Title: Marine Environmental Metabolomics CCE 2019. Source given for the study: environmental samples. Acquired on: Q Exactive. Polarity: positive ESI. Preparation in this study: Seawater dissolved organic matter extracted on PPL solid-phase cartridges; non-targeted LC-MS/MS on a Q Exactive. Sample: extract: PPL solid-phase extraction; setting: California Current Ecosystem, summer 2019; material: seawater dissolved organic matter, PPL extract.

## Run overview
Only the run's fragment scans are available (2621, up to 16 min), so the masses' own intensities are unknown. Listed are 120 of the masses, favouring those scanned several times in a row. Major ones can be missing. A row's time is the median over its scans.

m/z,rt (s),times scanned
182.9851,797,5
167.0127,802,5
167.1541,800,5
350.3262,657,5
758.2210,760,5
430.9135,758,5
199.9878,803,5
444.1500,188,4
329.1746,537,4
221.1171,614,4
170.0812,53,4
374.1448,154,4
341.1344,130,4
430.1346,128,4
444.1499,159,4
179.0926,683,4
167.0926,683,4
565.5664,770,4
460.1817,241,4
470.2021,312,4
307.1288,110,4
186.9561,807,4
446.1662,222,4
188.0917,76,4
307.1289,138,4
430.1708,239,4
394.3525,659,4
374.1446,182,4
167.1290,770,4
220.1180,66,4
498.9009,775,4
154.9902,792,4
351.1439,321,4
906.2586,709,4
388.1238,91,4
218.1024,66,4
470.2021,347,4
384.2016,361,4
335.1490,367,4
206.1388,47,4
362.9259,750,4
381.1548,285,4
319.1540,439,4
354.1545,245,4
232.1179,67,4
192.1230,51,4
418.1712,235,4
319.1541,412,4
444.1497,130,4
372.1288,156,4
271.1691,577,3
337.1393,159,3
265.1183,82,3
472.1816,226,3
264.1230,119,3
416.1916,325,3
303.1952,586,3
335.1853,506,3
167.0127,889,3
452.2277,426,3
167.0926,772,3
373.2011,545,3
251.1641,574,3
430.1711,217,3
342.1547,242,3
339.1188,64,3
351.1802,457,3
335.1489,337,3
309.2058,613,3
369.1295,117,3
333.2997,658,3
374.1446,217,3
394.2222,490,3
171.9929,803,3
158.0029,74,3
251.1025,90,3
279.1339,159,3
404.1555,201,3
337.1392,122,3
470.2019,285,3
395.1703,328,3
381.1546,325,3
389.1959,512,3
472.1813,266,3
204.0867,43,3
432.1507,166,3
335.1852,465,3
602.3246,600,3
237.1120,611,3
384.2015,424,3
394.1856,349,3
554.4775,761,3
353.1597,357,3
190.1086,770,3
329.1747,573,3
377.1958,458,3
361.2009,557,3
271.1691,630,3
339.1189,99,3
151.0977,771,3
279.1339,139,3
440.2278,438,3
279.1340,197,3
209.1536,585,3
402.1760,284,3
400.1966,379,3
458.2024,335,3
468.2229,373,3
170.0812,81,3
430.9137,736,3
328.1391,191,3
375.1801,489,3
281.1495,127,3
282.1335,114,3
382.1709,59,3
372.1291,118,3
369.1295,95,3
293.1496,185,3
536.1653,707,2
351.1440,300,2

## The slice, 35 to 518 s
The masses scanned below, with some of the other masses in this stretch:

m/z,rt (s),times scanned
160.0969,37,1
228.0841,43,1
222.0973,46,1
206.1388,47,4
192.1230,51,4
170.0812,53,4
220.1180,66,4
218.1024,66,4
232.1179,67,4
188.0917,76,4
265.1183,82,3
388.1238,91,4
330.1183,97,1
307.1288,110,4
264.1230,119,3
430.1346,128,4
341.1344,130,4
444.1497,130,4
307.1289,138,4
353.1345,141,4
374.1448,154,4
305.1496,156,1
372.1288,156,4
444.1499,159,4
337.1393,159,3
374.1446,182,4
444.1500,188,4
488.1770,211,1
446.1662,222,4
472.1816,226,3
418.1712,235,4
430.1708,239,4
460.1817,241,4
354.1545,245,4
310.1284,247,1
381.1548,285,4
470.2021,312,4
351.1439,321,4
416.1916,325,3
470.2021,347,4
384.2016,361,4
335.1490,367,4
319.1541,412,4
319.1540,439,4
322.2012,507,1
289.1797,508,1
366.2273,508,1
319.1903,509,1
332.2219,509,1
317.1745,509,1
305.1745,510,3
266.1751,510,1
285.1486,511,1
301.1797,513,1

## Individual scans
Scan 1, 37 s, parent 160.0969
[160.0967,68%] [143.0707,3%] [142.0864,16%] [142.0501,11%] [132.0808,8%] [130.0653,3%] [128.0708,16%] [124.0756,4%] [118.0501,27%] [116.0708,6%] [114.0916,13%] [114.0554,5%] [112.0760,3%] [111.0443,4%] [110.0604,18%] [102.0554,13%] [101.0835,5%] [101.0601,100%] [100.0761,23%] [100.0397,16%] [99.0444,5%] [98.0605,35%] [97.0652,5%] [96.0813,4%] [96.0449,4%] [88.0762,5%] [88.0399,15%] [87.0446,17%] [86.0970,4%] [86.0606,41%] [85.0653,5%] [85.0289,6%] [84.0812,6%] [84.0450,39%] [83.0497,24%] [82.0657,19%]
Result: Composition C7H14NO3+; not identified further.
Peaks:
- 82.0657 C5H8N+ loss of C2H6O3
- 83.0497 C5H7O+ loss of C2H7NO2
- 84.0450 C4H6NO+ loss of C3H8O2
- 84.0812 C5H10N+ loss of C2H4O3
- 85.0289 C4H5O2+ loss of C3H9NO
- 85.0653 C5H9O+ loss of C2H5NO2
- 86.0606 C4H8NO+ loss of C3H6O2
- 87.0446 C4H7O2+ loss of C3H7NO
- 88.0399 C3H6NO2+ loss of C4H8O
- 88.0762 C4H10NO+ loss of C3H4O2
- 97.0652 C6H9O+ loss of CH5NO2
- 98.0605 C5H8NO+ loss of C2H6O2
- 99.0444 C5H7O2+ loss of C2H7NO
- 100.0397 C4H6NO2+ loss of C3H8O
- 100.0761 C5H10NO+ loss of C2H4O2
- 101.0601 C5H9O2+ loss of C2H5NO
- 102.0554 C4H8NO2+ loss of C3H6O
- 110.0604 C6H8NO+
- 114.0554 C5H8NO2+ loss of C2H6O
- 114.0916 C6H12NO+ loss of CH2O2
- 116.0708 C5H10NO2+ loss of C2H4O
- 118.0501 C4H8NO3+ loss of C3H6
- 128.0708 C6H10NO2+ loss of CH4O
- 142.0864 C7H12NO2+ loss of H2O
- 160.0967 C7H14NO3+ precursor

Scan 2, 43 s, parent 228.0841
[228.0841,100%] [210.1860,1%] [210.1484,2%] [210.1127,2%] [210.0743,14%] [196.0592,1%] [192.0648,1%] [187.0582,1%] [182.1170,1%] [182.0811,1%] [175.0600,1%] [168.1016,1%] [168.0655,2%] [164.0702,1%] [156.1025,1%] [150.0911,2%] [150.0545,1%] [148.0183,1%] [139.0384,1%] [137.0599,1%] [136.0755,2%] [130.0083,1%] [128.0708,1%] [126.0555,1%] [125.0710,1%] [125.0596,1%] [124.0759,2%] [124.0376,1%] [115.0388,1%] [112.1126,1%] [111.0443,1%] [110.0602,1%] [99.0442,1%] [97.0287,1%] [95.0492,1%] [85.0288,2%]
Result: Ion C8H15NNaO5+, likely [M+Na]+ of C8H15NO5; structure open.
Peaks:
- 85.0288 C4H5O2+ loss of C4H10NNaO3
- 95.0492 C6H7O+
- 97.0287 C5H5O2+
- 99.0442 C5H7O2+ loss of C3H8NNaO3
- 110.0602 C6H8NO+
- 111.0443 C6H7O2+
- 115.0388 C5H7O3+ loss of C3H8NNaO2
- 124.0376 C4H7NNaO2+ loss of C4H8O3
- 124.0759 C7H10NO+
- 125.0596 C7H9O2+
- 126.0555 C6H8NO2+
- 128.0708 C6H10NO2+ loss of C2H5NaO3
- 136.0755 C8H10NO+
- 137.0599 C8H9O2+
- 139.0384 C7H7O3+
- 150.0545 C8H8NO2+
- 168.0655 C8H10NO3+
- 175.0600 C7H11O5+ loss of CH4NNa
- 187.0582 C6H12NaO5+ loss of C2H3N
- 196.0592 C7H11NNaO4+ loss of CH4O
- 210.0743 C8H13NNaO4+ loss of H2O
- 228.0841 C8H15NNaO5+ precursor

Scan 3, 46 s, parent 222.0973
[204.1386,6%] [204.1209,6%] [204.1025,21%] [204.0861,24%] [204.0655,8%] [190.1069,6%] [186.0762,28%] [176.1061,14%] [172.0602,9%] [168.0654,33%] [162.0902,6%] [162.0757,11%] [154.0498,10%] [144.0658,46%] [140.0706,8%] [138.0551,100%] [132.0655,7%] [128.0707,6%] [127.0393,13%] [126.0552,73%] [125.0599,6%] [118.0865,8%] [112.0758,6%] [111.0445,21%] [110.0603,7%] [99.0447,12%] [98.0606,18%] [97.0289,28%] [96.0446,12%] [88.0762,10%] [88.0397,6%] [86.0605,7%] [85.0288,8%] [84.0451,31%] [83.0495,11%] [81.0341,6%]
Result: Ion C8H16NO6+, likely [M+H]+ of C8H15NO6; structure open.
Peaks:
- 81.0341 C5H5O+
- 83.0495 C5H7O+ loss of C3H9NO5
- 84.0451 C4H6NO+ loss of C4H10O5
- 85.0288 C4H5O2+ loss of C4H11NO4
- 86.0605 C4H8NO+ loss of C4H8O5
- 88.0397 C3H6NO2+ loss of C5H10O4
- 88.0762 C4H10NO+ loss of C4H6O5
- 96.0446 C5H6NO+
- 97.0289 C5H5O2+
- 98.0606 C5H8NO+ loss of C3H8O5
- 99.0447 C5H7O2+ loss of C3H9NO4
- 110.0603 C6H8NO+
- 111.0445 C6H7O2+
- 112.0758 C6H10NO+ loss of C2H6O5
- 118.0865 C5H12NO2+ loss of C3H4O4
- 125.0599 C7H9O2+
- 126.0552 C6H8NO2+
- 127.0393 C6H7O3+
- 128.0707 C6H10NO2+ loss of C2H6O4
- 132.0655 C5H10NO3+ loss of C3H6O3
- 138.0551 C7H8NO2+
- 140.0706 C7H10NO2+
- 144.0658 C6H10NO3+ loss of C2H6O3
- 154.0498 C7H8NO3+
- 162.0757 C6H12NO4+ loss of C2H4O2
- 168.0654 C8H10NO3+ loss of 3 H2O
- 172.0602 C7H10NO4+
- 186.0762 C8H12NO4+ loss of 2 H2O

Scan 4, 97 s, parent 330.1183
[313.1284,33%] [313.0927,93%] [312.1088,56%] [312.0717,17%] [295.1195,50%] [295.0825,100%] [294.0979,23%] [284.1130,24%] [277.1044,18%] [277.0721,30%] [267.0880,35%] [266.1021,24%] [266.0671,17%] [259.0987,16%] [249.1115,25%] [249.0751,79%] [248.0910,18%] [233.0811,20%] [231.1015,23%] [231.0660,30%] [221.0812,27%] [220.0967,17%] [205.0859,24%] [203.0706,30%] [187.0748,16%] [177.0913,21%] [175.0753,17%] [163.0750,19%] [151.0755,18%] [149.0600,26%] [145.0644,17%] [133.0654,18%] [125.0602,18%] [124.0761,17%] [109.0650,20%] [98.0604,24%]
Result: Composition C14H20NO8+; not identified further.
Peaks:
- 109.0650 C7H9O+
- 125.0602 C7H9O2+
- 133.0654 C9H9O+ loss of C5H11NO7
- 145.0644 C10H9O+ loss of C4H11NO7
- 149.0600 C9H9O2+ loss of C5H11NO6
- 151.0755 C9H11O2+ loss of C5H9NO6
- 163.0750 C10H11O2+ loss of C4H9NO6
- 175.0753 C11H11O2+ loss of C3H9NO6
- 177.0913 C11H13O2+ loss of C3H7NO6
- 203.0706 C12H11O3+
- 205.0859 C12H13O3+ loss of C2H7NO5
- 220.0967 C12H14NO3+ loss of C2H6O5
- 221.0812 C12H13O4+ loss of C2H7NO4
- 231.0660 C13H11O4+
- 233.0811 C13H13O4+
- 266.0671 C12H12NO6+
- 266.1021 C13H16NO5+ loss of CH2O2 + H2O
- 267.0880 C13H15O6+ loss of CH5NO2
- 277.0721 C14H13O6+ loss of 2 H2O + NH3
- 284.1130 C13H18NO6+ loss of CH2O2
- 294.0979 C14H16NO6+ loss of 2 H2O
- 295.0825 C14H15O7+ loss of H2O + NH3
- 312.1088 C14H18NO7+ loss of H2O
- 313.0927 C14H17O8+ loss of NH3

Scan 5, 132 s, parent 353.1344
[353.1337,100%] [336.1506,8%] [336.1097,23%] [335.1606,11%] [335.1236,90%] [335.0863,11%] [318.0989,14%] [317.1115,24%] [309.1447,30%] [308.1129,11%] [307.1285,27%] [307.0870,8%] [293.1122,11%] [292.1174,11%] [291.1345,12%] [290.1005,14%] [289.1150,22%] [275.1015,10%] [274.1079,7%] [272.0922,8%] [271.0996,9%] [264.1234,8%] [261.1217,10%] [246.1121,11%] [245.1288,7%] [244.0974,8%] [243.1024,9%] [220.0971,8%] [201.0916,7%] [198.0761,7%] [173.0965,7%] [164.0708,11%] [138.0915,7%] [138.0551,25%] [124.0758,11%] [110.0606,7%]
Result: Composition C16H21N2O7+; not identified further.
Peaks:
- 110.0606 C6H8NO+
- 124.0758 C7H10NO+
- 138.0551 C7H8NO2+
- 138.0915 C8H12NO+
- 164.0708 C9H10NO2+ loss of C7H11NO5
- 198.0761 C9H12NO4+ loss of C7H9NO3
- 201.0916 C13H13O2+ loss of C3H8N2O5
- 220.0971 C12H14NO3+ loss of C4H7NO4
- 243.1024 C15H15O3+ loss of CH6N2O4
- 244.0974 C14H14NO3+ loss of C2H7NO4
- 245.1288 C14H17N2O2+ loss of C2H4O5
- 264.1234 C14H18NO4+ loss of C2H3NO3
- 272.0922 C15H14NO4+
- 274.1079 C15H16NO4+ loss of CH5NO3
- 275.1015 C11H17NO7+•
- 291.1345 C15H19N2O4+ loss of CH2O3
- 308.1129 C15H18NO6+ loss of CH3NO
- 309.1447 C15H21N2O5+ loss of CO2
- 318.0989 C16H16NO6+ loss of H2O + NH3
- 335.1236 C16H19N2O6+ loss of H2O
- 336.1097 C16H18NO7+ loss of NH3
- 353.1337 C16H21N2O7+ precursor

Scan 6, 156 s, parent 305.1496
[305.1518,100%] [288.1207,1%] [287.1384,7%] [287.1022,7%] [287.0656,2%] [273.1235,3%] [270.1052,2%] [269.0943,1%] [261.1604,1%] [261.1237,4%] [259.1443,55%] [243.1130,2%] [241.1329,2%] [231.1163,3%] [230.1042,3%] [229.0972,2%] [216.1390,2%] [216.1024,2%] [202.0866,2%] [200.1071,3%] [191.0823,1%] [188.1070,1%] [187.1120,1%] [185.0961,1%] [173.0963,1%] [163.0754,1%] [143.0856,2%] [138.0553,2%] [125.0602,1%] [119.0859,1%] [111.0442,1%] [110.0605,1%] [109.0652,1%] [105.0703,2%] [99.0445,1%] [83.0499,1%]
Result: Composition C16H21N2O4+; not identified further.
Peaks:
- 200.1071 C13H14NO+ loss of C3H7NO3
- 259.1443 C15H19N2O2+ loss of CH2O2
- 261.1237 C14H17N2O3+ loss of C2H4O
- 273.1235 C15H17N2O3+ loss of CH4O
- 305.1518 C16H21N2O4+ precursor

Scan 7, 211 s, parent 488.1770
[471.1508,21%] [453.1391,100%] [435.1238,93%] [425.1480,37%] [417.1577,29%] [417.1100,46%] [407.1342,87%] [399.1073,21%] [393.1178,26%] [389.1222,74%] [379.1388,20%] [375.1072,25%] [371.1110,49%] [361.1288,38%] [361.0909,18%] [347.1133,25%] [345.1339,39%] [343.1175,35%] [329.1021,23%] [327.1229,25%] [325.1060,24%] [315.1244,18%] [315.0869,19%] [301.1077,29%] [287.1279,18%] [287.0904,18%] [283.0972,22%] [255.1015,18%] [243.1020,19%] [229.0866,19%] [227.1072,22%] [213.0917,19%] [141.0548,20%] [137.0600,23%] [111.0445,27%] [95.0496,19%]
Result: Ion C21H30NO12+, likely [M+NH4]+ of C21H26O12; structure open.
Peaks:
- 95.0496 C6H7O+
- 111.0445 C6H7O2+
- 137.0600 C8H9O2+
- 141.0548 C7H9O3+
- 213.0917 C14H13O2+
- 227.1072 C15H15O2+
- 229.0866 C14H13O3+
- 243.1020 C15H15O3+
- 255.1015 C16H15O3+
- 287.1279 C17H19O4+
- 315.1244 C18H19O5+
- 327.1229 C19H19O5+
- 329.1021 C18H17O6+
- 343.1175 C19H19O6+
- 345.1339 C19H21O6+
- 347.1133 C18H19O7+
- 361.1288 C19H21O7+
- 379.1388 C19H23O8+ loss of C2H7NO4
- 399.1073 C21H19O8+
- 407.1342 C20H23O9+
- 453.1391 C21H25O11+ loss of H2O + NH3
- 471.1508 C21H27O12+ loss of NH3

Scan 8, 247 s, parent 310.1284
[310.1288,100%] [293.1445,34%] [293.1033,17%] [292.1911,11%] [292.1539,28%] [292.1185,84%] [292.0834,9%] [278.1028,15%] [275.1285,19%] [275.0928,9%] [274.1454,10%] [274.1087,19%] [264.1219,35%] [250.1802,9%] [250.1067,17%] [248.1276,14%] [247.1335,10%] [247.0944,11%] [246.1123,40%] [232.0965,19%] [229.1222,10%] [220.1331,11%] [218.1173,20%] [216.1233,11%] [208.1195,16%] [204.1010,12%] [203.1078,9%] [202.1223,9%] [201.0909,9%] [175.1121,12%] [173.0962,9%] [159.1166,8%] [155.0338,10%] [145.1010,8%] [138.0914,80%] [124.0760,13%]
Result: Composition C15H20NO6+; not identified further.
Peaks:
- 124.0760 C7H10NO+ loss of C8H10O5
- 138.0914 C8H12NO+ loss of C7H8O5
- 155.0338 C7H7O4+ loss of C8H13NO2
- 159.1166 C12H15+ loss of C3H5NO6
- 175.1121 C12H15O+ loss of C3H5NO5
- 201.0909 C13H13O2+ loss of C2H7NO4
- 202.1223 C13H16NO+ loss of C2H4O5
- 203.1078 C13H15O2+ loss of C2H5NO4
- 218.1173 C13H16NO2+ loss of C2H4O4
- 220.1331 C13H18NO2+ loss of C2H2O4
- 246.1123 C14H16NO3+ loss of CH2O2 + H2O
- 274.1087 C15H16NO4+ loss of 2 H2O
- 275.0928 C15H15O5+ loss of H2O + NH3
- 278.1028 C14H16NO5+ loss of CH4O
- 292.1185 C15H18NO5+ loss of H2O
- 293.1033 C15H17O6+ loss of NH3
- 310.1288 C15H20NO6+ precursor

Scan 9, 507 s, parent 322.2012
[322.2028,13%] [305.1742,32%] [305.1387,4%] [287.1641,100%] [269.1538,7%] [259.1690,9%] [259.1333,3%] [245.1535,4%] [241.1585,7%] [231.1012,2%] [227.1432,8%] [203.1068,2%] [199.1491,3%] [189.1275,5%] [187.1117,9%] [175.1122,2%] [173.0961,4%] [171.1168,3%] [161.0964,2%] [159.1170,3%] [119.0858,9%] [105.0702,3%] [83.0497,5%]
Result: Ion C18H28NO4+, likely [M+NH4]+ of C18H24O4; structure open.
Peaks:
- 83.0497 C5H7O+
- 119.0858 C9H11+
- 187.1117 C13H15O+ loss of C5H13NO3
- 189.1275 C13H17O+ loss of C5H11NO3
- 227.1432 C16H19O+
- 241.1585 C17H21O+
- 259.1690 C17H23O2+ loss of CH5NO2
- 269.1538 C18H21O2+ loss of 2 H2O + NH3
- 287.1641 C18H23O3+ loss of H2O + NH3
- 322.2028 C18H28NO4+ precursor
Candidates for C18H24O4 [M+NH4]+, with the chance of each:
- CC1=CC(=O)C(C)(CCC(=O)O)C2C3CC4CC12CC4(C)O3 14%
- CC(C=CC1(O)C(C)=C(C2CC2)C(=O)CC1(C)C)=CC(=O)O 13%
- C=CCC1=C(C)C(O)(C=CC(C)=CC(=O)O)C(C)(C)CC1=O 6%
- CC12CCC34CC3(CC(=O)O)C(=O)CCC4C1(C)CCC2=O 6%
- other 61%

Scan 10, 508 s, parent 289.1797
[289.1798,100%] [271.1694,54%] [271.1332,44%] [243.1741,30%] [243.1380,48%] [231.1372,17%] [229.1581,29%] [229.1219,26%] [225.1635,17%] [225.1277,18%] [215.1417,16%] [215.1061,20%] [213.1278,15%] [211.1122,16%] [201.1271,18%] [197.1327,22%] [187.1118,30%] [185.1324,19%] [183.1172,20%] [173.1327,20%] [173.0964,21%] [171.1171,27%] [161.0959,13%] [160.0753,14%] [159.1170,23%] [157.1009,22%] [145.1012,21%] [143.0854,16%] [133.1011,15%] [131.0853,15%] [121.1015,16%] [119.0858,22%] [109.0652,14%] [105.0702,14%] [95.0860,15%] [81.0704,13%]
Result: Composition C18H25O3+; not identified further.
Peaks:
- 81.0704 C6H9+
- 95.0860 C7H11+ loss of C11H14O3
- 105.0702 C8H9+ loss of C10H16O3
- 109.0652 C7H9O+ loss of C11H16O2
- 119.0858 C9H11+ loss of C9H14O3
- 121.1015 C9H13+ loss of C9H12O3
- 131.0853 C10H11+ loss of C8H14O3
- 133.1011 C10H13+ loss of C8H12O3
- 143.0854 C11H11+ loss of C7H14O3
- 157.1009 C12H13+ loss of C6H12O3
- 159.1170 C12H15+ loss of C6H10O3
- 161.0959 C11H13O+ loss of C7H12O2
- 171.1171 C13H15+ loss of C5H10O3
- 173.1327 C13H17+ loss of C5H8O3
- 183.1172 C14H15+ loss of C4H10O3
- 185.1324 C14H17+ loss of C4H8O3
- 187.1118 C13H15O+ loss of C5H10O2
- 197.1327 C15H17+ loss of C3H8O3
- 201.1271 C14H17O+ loss of C4H8O2
- 211.1122 C15H15O+
- 213.1278 C15H17O+ loss of C3H8O2
- 225.1277 C16H17O+
- 225.1635 C17H21+ loss of CH2O2 + H2O
- 243.1380 C16H19O2+ loss of C2H6O
- 243.1741 C17H23O+ loss of CH2O2
- 271.1694 C18H23O2+ loss of H2O
- 289.1798 C18H25O3+ precursor

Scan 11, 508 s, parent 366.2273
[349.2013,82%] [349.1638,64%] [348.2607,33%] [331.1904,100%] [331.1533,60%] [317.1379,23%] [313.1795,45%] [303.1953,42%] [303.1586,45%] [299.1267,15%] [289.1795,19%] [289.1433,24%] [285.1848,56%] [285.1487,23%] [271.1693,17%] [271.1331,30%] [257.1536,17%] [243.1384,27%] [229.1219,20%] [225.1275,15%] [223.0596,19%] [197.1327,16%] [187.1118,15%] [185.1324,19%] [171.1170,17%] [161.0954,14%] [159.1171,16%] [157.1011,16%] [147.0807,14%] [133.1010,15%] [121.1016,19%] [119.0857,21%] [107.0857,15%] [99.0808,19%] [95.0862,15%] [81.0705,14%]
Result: Ion C20H32NO5+, likely [M+NH4]+ of C20H28O5; structure open.
Peaks:
- 81.0705 C6H9+
- 95.0862 C7H11+
- 99.0808 C6H11O+
- 107.0857 C8H11+
- 119.0857 C9H11+
- 121.1016 C9H13+
- 133.1010 C10H13+
- 147.0807 C10H11O+
- 157.1011 C12H13+
- 159.1171 C12H15+
- 171.1170 C13H15+ loss of C7H17NO5
- 185.1324 C14H17+ loss of C6H15NO5
- 187.1118 C13H15O+ loss of C7H17NO4
- 197.1327 C15H17+
- 257.1536 C17H21O2+
- 271.1331 C17H19O3+
- 271.1693 C18H23O2+
- 285.1487 C18H21O3+
- 285.1848 C19H25O2+
- 289.1433 C17H21O4+
- 303.1953 C19H27O3+ loss of CH5NO2
- 331.1904 C20H27O4+ loss of H2O + NH3
- 349.2013 C20H29O5+ loss of NH3

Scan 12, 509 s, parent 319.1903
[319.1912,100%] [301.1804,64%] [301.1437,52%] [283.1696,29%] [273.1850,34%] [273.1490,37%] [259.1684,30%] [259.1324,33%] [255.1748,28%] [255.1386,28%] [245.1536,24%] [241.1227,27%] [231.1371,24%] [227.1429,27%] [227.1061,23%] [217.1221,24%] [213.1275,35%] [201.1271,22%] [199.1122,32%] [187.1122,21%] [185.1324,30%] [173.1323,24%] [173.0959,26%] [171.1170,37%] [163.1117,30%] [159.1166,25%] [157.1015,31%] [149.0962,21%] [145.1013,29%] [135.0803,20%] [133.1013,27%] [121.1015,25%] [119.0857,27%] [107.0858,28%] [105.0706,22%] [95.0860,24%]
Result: Composition C19H27O4+; not identified further.
Peaks:
- 95.0860 C7H11+
- 105.0706 C8H9+
- 107.0858 C8H11+
- 119.0857 C9H11+
- 121.1015 C9H13+ loss of C10H14O4
- 133.1013 C10H13+ loss of C9H14O4
- 135.0803 C9H11O+ loss of C10H16O3
- 149.0962 C10H13O+ loss of C9H14O3
- 157.1015 C12H13+ loss of C7H14O4
- 159.1166 C12H15+ loss of C7H12O4
- 163.1117 C11H15O+ loss of C8H12O3
- 171.1170 C13H15+ loss of C6H12O4
- 173.1323 C13H17+ loss of C6H10O4
- 185.1324 C14H17+ loss of C5H10O4
- 187.1122 C13H15O+ loss of C6H12O3
- 199.1122 C14H15O+ loss of C5H12O3
- 201.1271 C14H17O+ loss of C5H10O3
- 213.1275 C15H17O+ loss of C4H10O3
- 217.1221 C14H17O2+ loss of C5H10O2
- 227.1429 C16H19O+ loss of C3H8O3
- 241.1227 C16H17O2+
- 245.1536 C16H21O2+ loss of C3H6O2
- 255.1386 C17H19O2+
- 255.1748 C18H23O+ loss of CH2O2 + H2O
- 273.1490 C17H21O3+ loss of C2H6O
- 273.1850 C18H25O2+ loss of CH2O2
- 283.1696 C19H23O2+ loss of 2 H2O
- 301.1804 C19H25O3+ loss of H2O
- 319.1912 C19H27O4+ precursor

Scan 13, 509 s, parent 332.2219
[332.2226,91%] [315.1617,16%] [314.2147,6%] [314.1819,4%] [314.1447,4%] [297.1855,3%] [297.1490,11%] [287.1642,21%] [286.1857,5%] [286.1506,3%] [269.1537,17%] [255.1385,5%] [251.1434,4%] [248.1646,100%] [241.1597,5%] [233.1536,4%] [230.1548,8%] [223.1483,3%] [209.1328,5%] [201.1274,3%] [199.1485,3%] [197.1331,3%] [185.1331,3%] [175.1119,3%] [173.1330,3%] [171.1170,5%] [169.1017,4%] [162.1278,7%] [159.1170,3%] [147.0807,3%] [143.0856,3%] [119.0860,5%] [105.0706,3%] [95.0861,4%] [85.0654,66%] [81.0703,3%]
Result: Composition C20H30NO3+; not identified further.
Peaks:
- 85.0654 C5H9O+
- 95.0861 C7H11+
- 119.0860 C9H11+
- 162.1278 C11H16N+ loss of C9H14O3
- 169.1017 C13H13+ loss of C7H17NO3
- 171.1170 C13H15+ loss of C7H15NO3
- 230.1548 C15H20NO+ loss of C5H10O2
- 241.1597 C17H21O+ loss of C3H9NO2
- 248.1646 C15H22NO2+ loss of C5H8O
- 255.1385 C17H19O2+
- 269.1537 C18H21O2+
- 287.1642 C18H23O3+ loss of C2H7N
- 332.2226 C20H30NO3+ precursor

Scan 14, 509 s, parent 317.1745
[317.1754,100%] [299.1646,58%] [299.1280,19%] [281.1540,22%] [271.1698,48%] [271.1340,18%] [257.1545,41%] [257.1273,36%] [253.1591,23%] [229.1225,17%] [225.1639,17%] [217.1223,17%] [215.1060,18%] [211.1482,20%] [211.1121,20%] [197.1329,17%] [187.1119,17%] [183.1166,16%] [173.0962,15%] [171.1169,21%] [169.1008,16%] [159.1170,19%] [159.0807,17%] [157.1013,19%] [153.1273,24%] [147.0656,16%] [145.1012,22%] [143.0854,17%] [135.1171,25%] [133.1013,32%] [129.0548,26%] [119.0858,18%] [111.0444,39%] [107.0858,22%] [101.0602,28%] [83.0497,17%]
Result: Composition C19H25O4+; not identified further.
Peaks:
- 83.0497 C5H7O+
- 101.0602 C5H9O2+
- 107.0858 C8H11+
- 111.0444 C6H7O2+
- 119.0858 C9H11+ loss of C10H14O4
- 129.0548 C6H9O3+ loss of C13H16O
- 133.1013 C10H13+ loss of C9H12O4
- 135.1171 C10H15+ loss of C9H10O4
- 143.0854 C11H11+ loss of C8H14O4
- 147.0656 C6H11O4+ loss of C13H14
- 153.1273 C10H17O+ loss of C9H8O3
- 157.1013 C12H13+ loss of C7H12O4
- 159.0807 C11H11O+ loss of C8H14O3
- 159.1170 C12H15+ loss of C7H10O4
- 169.1008 C13H13+ loss of C6H12O4
- 171.1169 C13H15+ loss of C6H10O4
- 183.1166 C14H15+ loss of C5H10O4
- 187.1119 C13H15O+ loss of C6H10O3
- 197.1329 C15H17+ loss of C4H8O4
- 211.1121 C15H15O+ loss of C4H10O3
- 211.1482 C16H19+ loss of C3H6O4
- 217.1223 C14H17O2+ loss of C5H8O2
- 225.1639 C17H21+ loss of C2H4O4
- 229.1225 C15H17O2+ loss of C4H8O2
- 253.1591 C18H21O+ loss of CH2O2 + H2O
- 257.1545 C17H21O2+ loss of C2H4O2
- 271.1340 C17H19O3+ loss of C2H6O
- 271.1698 C18H23O2+ loss of CH2O2
- 281.1540 C19H21O2+ loss of 2 H2O
- 299.1646 C19H23O3+ loss of H2O
- 317.1754 C19H25O4+ precursor

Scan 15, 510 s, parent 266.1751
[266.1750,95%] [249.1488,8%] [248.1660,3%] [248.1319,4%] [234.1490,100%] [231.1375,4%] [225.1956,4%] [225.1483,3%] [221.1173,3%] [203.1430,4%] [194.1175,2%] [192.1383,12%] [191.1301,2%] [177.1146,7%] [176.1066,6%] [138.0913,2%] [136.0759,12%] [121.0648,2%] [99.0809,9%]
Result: Composition C15H24NO3+; not identified further.
Peaks:
- 99.0809 C6H11O+ loss of C9H13NO2
- 136.0759 C8H10NO+ loss of C7H14O2
- 176.1066 C11H14NO+ loss of C4H10O2
- 192.1383 C12H18NO+ loss of C3H6O2
- 234.1490 C14H20NO2+ loss of CH4O
- 249.1488 C15H21O3+ loss of NH3
- 266.1750 C15H24NO3+ precursor

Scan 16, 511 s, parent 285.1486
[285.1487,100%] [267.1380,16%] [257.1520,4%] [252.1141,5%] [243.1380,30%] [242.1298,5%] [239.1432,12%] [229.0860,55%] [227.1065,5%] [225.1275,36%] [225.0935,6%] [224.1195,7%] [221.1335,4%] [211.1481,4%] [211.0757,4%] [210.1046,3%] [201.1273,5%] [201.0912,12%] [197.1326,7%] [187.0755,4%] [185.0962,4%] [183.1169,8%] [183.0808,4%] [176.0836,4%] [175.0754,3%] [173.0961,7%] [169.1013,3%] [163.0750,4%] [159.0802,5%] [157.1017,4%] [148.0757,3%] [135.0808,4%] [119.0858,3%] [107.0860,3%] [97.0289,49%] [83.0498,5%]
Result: Composition C18H21O3+; not identified further.
Peaks:
- 83.0498 C5H7O+
- 97.0289 C5H5O2+ loss of C13H16O
- 107.0860 C8H11+ loss of C10H10O3
- 119.0858 C9H11+ loss of C9H10O3
- 135.0808 C9H11O+ loss of C9H10O2
- 157.1017 C12H13+ loss of C6H8O3
- 159.0802 C11H11O+ loss of C7H10O2
- 163.0750 C10H11O2+ loss of C8H10O
- 169.1013 C13H13+ loss of C5H8O3
- 175.0754 C11H11O2+ loss of C7H10O
- 183.0808 C13H11O+ loss of C5H10O2
- 183.1169 C14H15+ loss of C4H6O3
- 185.0962 C13H13O+ loss of C5H8O2
- 187.0755 C12H11O2+ loss of C6H10O
- 197.1326 C15H17+ loss of C3H4O3
- 201.0912 C13H13O2+ loss of C5H8O
- 201.1273 C14H17O+ loss of C4H4O2
- 211.0757 C14H11O2+ loss of C4H10O
- 211.1481 C16H19+ loss of C2H2O3
- 221.1335 C17H17+ loss of CH2O2 + H2O
- 224.1195 C16H16O+•
- 225.1275 C16H17O+ loss of C2H4O2
- 227.1065 C15H15O2+ loss of C3H6O
- 229.0860 C14H13O3+ loss of C4H8
- 239.1432 C17H19O+ loss of CH2O2
- 243.1380 C16H19O2+ loss of C2H2O
- 267.1380 C18H19O2+ loss of H2O
- 285.1487 C18H21O3+ precursor

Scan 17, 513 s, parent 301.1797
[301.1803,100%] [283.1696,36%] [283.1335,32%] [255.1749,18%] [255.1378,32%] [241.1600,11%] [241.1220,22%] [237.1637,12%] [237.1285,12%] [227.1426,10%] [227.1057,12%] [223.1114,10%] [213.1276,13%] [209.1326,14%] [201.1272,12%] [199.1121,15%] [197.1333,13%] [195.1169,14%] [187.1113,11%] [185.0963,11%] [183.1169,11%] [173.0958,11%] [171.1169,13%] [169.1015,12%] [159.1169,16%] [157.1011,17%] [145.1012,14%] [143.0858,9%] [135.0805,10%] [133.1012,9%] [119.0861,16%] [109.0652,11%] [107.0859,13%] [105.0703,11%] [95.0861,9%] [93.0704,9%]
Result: Composition C19H25O3+; not identified further.
Peaks:
- 93.0704 C7H9+
- 95.0861 C7H11+
- 105.0703 C8H9+ loss of C11H16O3
- 107.0859 C8H11+ loss of C11H14O3
- 109.0652 C7H9O+ loss of C12H16O2
- 119.0861 C9H11+ loss of C10H14O3
- 133.1012 C10H13+ loss of C9H12O3
- 135.0805 C9H11O+ loss of C10H14O2
- 143.0858 C11H11+ loss of C8H14O3
- 157.1011 C12H13+ loss of C7H12O3
- 159.1169 C12H15+ loss of C7H10O3
- 169.1015 C13H13+ loss of C6H12O3
- 171.1169 C13H15+ loss of C6H10O3
- 183.1169 C14H15+ loss of C5H10O3
- 185.0963 C13H13O+ loss of C6H12O2
- 195.1169 C15H15+ loss of C4H10O3
- 197.1333 C15H17+ loss of C4H8O3
- 199.1121 C14H15O+ loss of C5H10O2
- 201.1272 C14H17O+ loss of C5H8O2
- 209.1326 C16H17+ loss of C3H8O3
- 213.1276 C15H17O+ loss of C4H8O2
- 223.1114 C16H15O+
- 237.1285 C17H17O+
- 237.1637 C18H21+ loss of CH2O2 + H2O
- 241.1220 C16H17O2+ loss of C3H8O
- 241.1600 C17H21O+ loss of C2H4O2
- 255.1378 C17H19O2+ loss of C2H6O
- 255.1749 C18H23O+ loss of CH2O2
- 283.1696 C19H23O2+ loss of H2O
- 301.1803 C19H25O3+ precursor

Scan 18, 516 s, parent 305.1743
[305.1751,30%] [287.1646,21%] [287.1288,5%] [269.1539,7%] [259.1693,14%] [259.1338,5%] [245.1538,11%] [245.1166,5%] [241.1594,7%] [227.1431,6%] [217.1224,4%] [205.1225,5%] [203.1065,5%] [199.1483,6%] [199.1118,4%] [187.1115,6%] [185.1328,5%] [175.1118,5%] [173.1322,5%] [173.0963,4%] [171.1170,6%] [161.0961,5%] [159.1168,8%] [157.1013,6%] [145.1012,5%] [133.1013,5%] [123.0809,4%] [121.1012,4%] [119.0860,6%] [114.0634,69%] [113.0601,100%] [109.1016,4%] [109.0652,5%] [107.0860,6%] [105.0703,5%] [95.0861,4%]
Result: Composition C18H25O4+; not identified further.
Peaks:
- 95.0861 C7H11+
- 105.0703 C8H9+
- 107.0860 C8H11+ loss of C10H14O4
- 109.0652 C7H9O+ loss of C11H16O3
- 109.1016 C8H13+ loss of C10H12O4
- 113.0601 C6H9O2+ loss of C12H16O2
- 119.0860 C9H11+ loss of C9H14O4
- 121.1012 C9H13+ loss of C9H12O4
- 123.0809 C8H11O+ loss of C10H14O3
- 133.1013 C10H13+ loss of C8H12O4
- 157.1013 C12H13+ loss of C6H12O4
- 159.1168 C12H15+ loss of C6H10O4
- 161.0961 C11H13O+ loss of C7H12O3
- 171.1170 C13H15+ loss of C5H10O4
- 173.1322 C13H17+ loss of C5H8O4
- 175.1118 C12H15O+ loss of C6H10O3
- 185.1328 C14H17+ loss of C4H8O4
- 187.1115 C13H15O+ loss of C5H10O3
- 199.1118 C14H15O+ loss of C4H10O3
- 199.1483 C15H19+ loss of C3H6O4
- 203.1065 C13H15O2+ loss of C5H10O2
- 205.1225 C13H17O2+ loss of C5H8O2
- 217.1224 C14H17O2+ loss of C4H8O2
- 227.1431 C16H19O+ loss of C2H6O3
- 241.1594 C17H21O+ loss of CH2O2 + H2O
- 245.1538 C16H21O2+ loss of C2H4O2
- 259.1338 C16H19O3+ loss of C2H6O
- 259.1693 C17H23O2+ loss of CH2O2
- 269.1539 C18H21O2+ loss of 2 H2O
- 287.1646 C18H23O3+ loss of H2O
- 305.1751 C18H25O4+ precursor

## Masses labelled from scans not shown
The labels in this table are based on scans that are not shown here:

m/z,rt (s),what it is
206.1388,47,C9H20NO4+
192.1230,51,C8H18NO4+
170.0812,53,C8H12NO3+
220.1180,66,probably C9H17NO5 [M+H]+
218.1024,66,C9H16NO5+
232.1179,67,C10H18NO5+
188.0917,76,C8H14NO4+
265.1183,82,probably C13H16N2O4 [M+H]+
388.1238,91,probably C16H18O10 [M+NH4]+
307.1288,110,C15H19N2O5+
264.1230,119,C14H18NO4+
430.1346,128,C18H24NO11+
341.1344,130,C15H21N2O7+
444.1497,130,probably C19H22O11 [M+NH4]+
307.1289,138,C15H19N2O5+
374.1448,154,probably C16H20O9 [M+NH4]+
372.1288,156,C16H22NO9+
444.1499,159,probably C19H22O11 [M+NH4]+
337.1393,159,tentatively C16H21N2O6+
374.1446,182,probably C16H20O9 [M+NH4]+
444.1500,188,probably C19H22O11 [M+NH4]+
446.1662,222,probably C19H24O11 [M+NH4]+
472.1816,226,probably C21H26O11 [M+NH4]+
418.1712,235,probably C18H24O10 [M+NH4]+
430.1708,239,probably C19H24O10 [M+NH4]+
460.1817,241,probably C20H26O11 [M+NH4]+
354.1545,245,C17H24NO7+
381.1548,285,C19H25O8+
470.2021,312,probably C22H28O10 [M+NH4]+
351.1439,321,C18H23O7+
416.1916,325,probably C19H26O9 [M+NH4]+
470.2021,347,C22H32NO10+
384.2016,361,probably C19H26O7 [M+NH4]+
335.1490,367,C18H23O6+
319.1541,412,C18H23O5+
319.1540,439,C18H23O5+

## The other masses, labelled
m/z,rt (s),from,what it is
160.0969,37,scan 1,C7H14NO3+
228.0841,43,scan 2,probably C8H15NO5 [M+Na]+
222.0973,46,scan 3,probably C8H15NO6 [M+H]+
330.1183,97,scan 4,C14H20NO8+
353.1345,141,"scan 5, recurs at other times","C16H21N2O7+ (perhaps background, or a peak's tail)"
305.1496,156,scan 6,C16H21N2O4+
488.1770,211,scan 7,probably C21H26O12 [M+NH4]+
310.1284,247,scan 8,C15H20NO6+
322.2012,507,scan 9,probably C18H24O4 [M+NH4]+
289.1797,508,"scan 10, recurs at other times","C18H25O3+ (perhaps background, or a peak's tail)"
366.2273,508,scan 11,probably C20H28O5 [M+NH4]+
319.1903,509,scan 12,C19H27O4+
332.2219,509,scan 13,C20H30NO3+
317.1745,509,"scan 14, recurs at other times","C19H25O4+ (perhaps background, or a peak's tail)"
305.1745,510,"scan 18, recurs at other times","C18H25O4+ (perhaps background, or a peak's tail)"
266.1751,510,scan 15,C15H24NO3+
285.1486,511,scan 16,C18H21O3+
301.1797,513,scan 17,C19H25O3+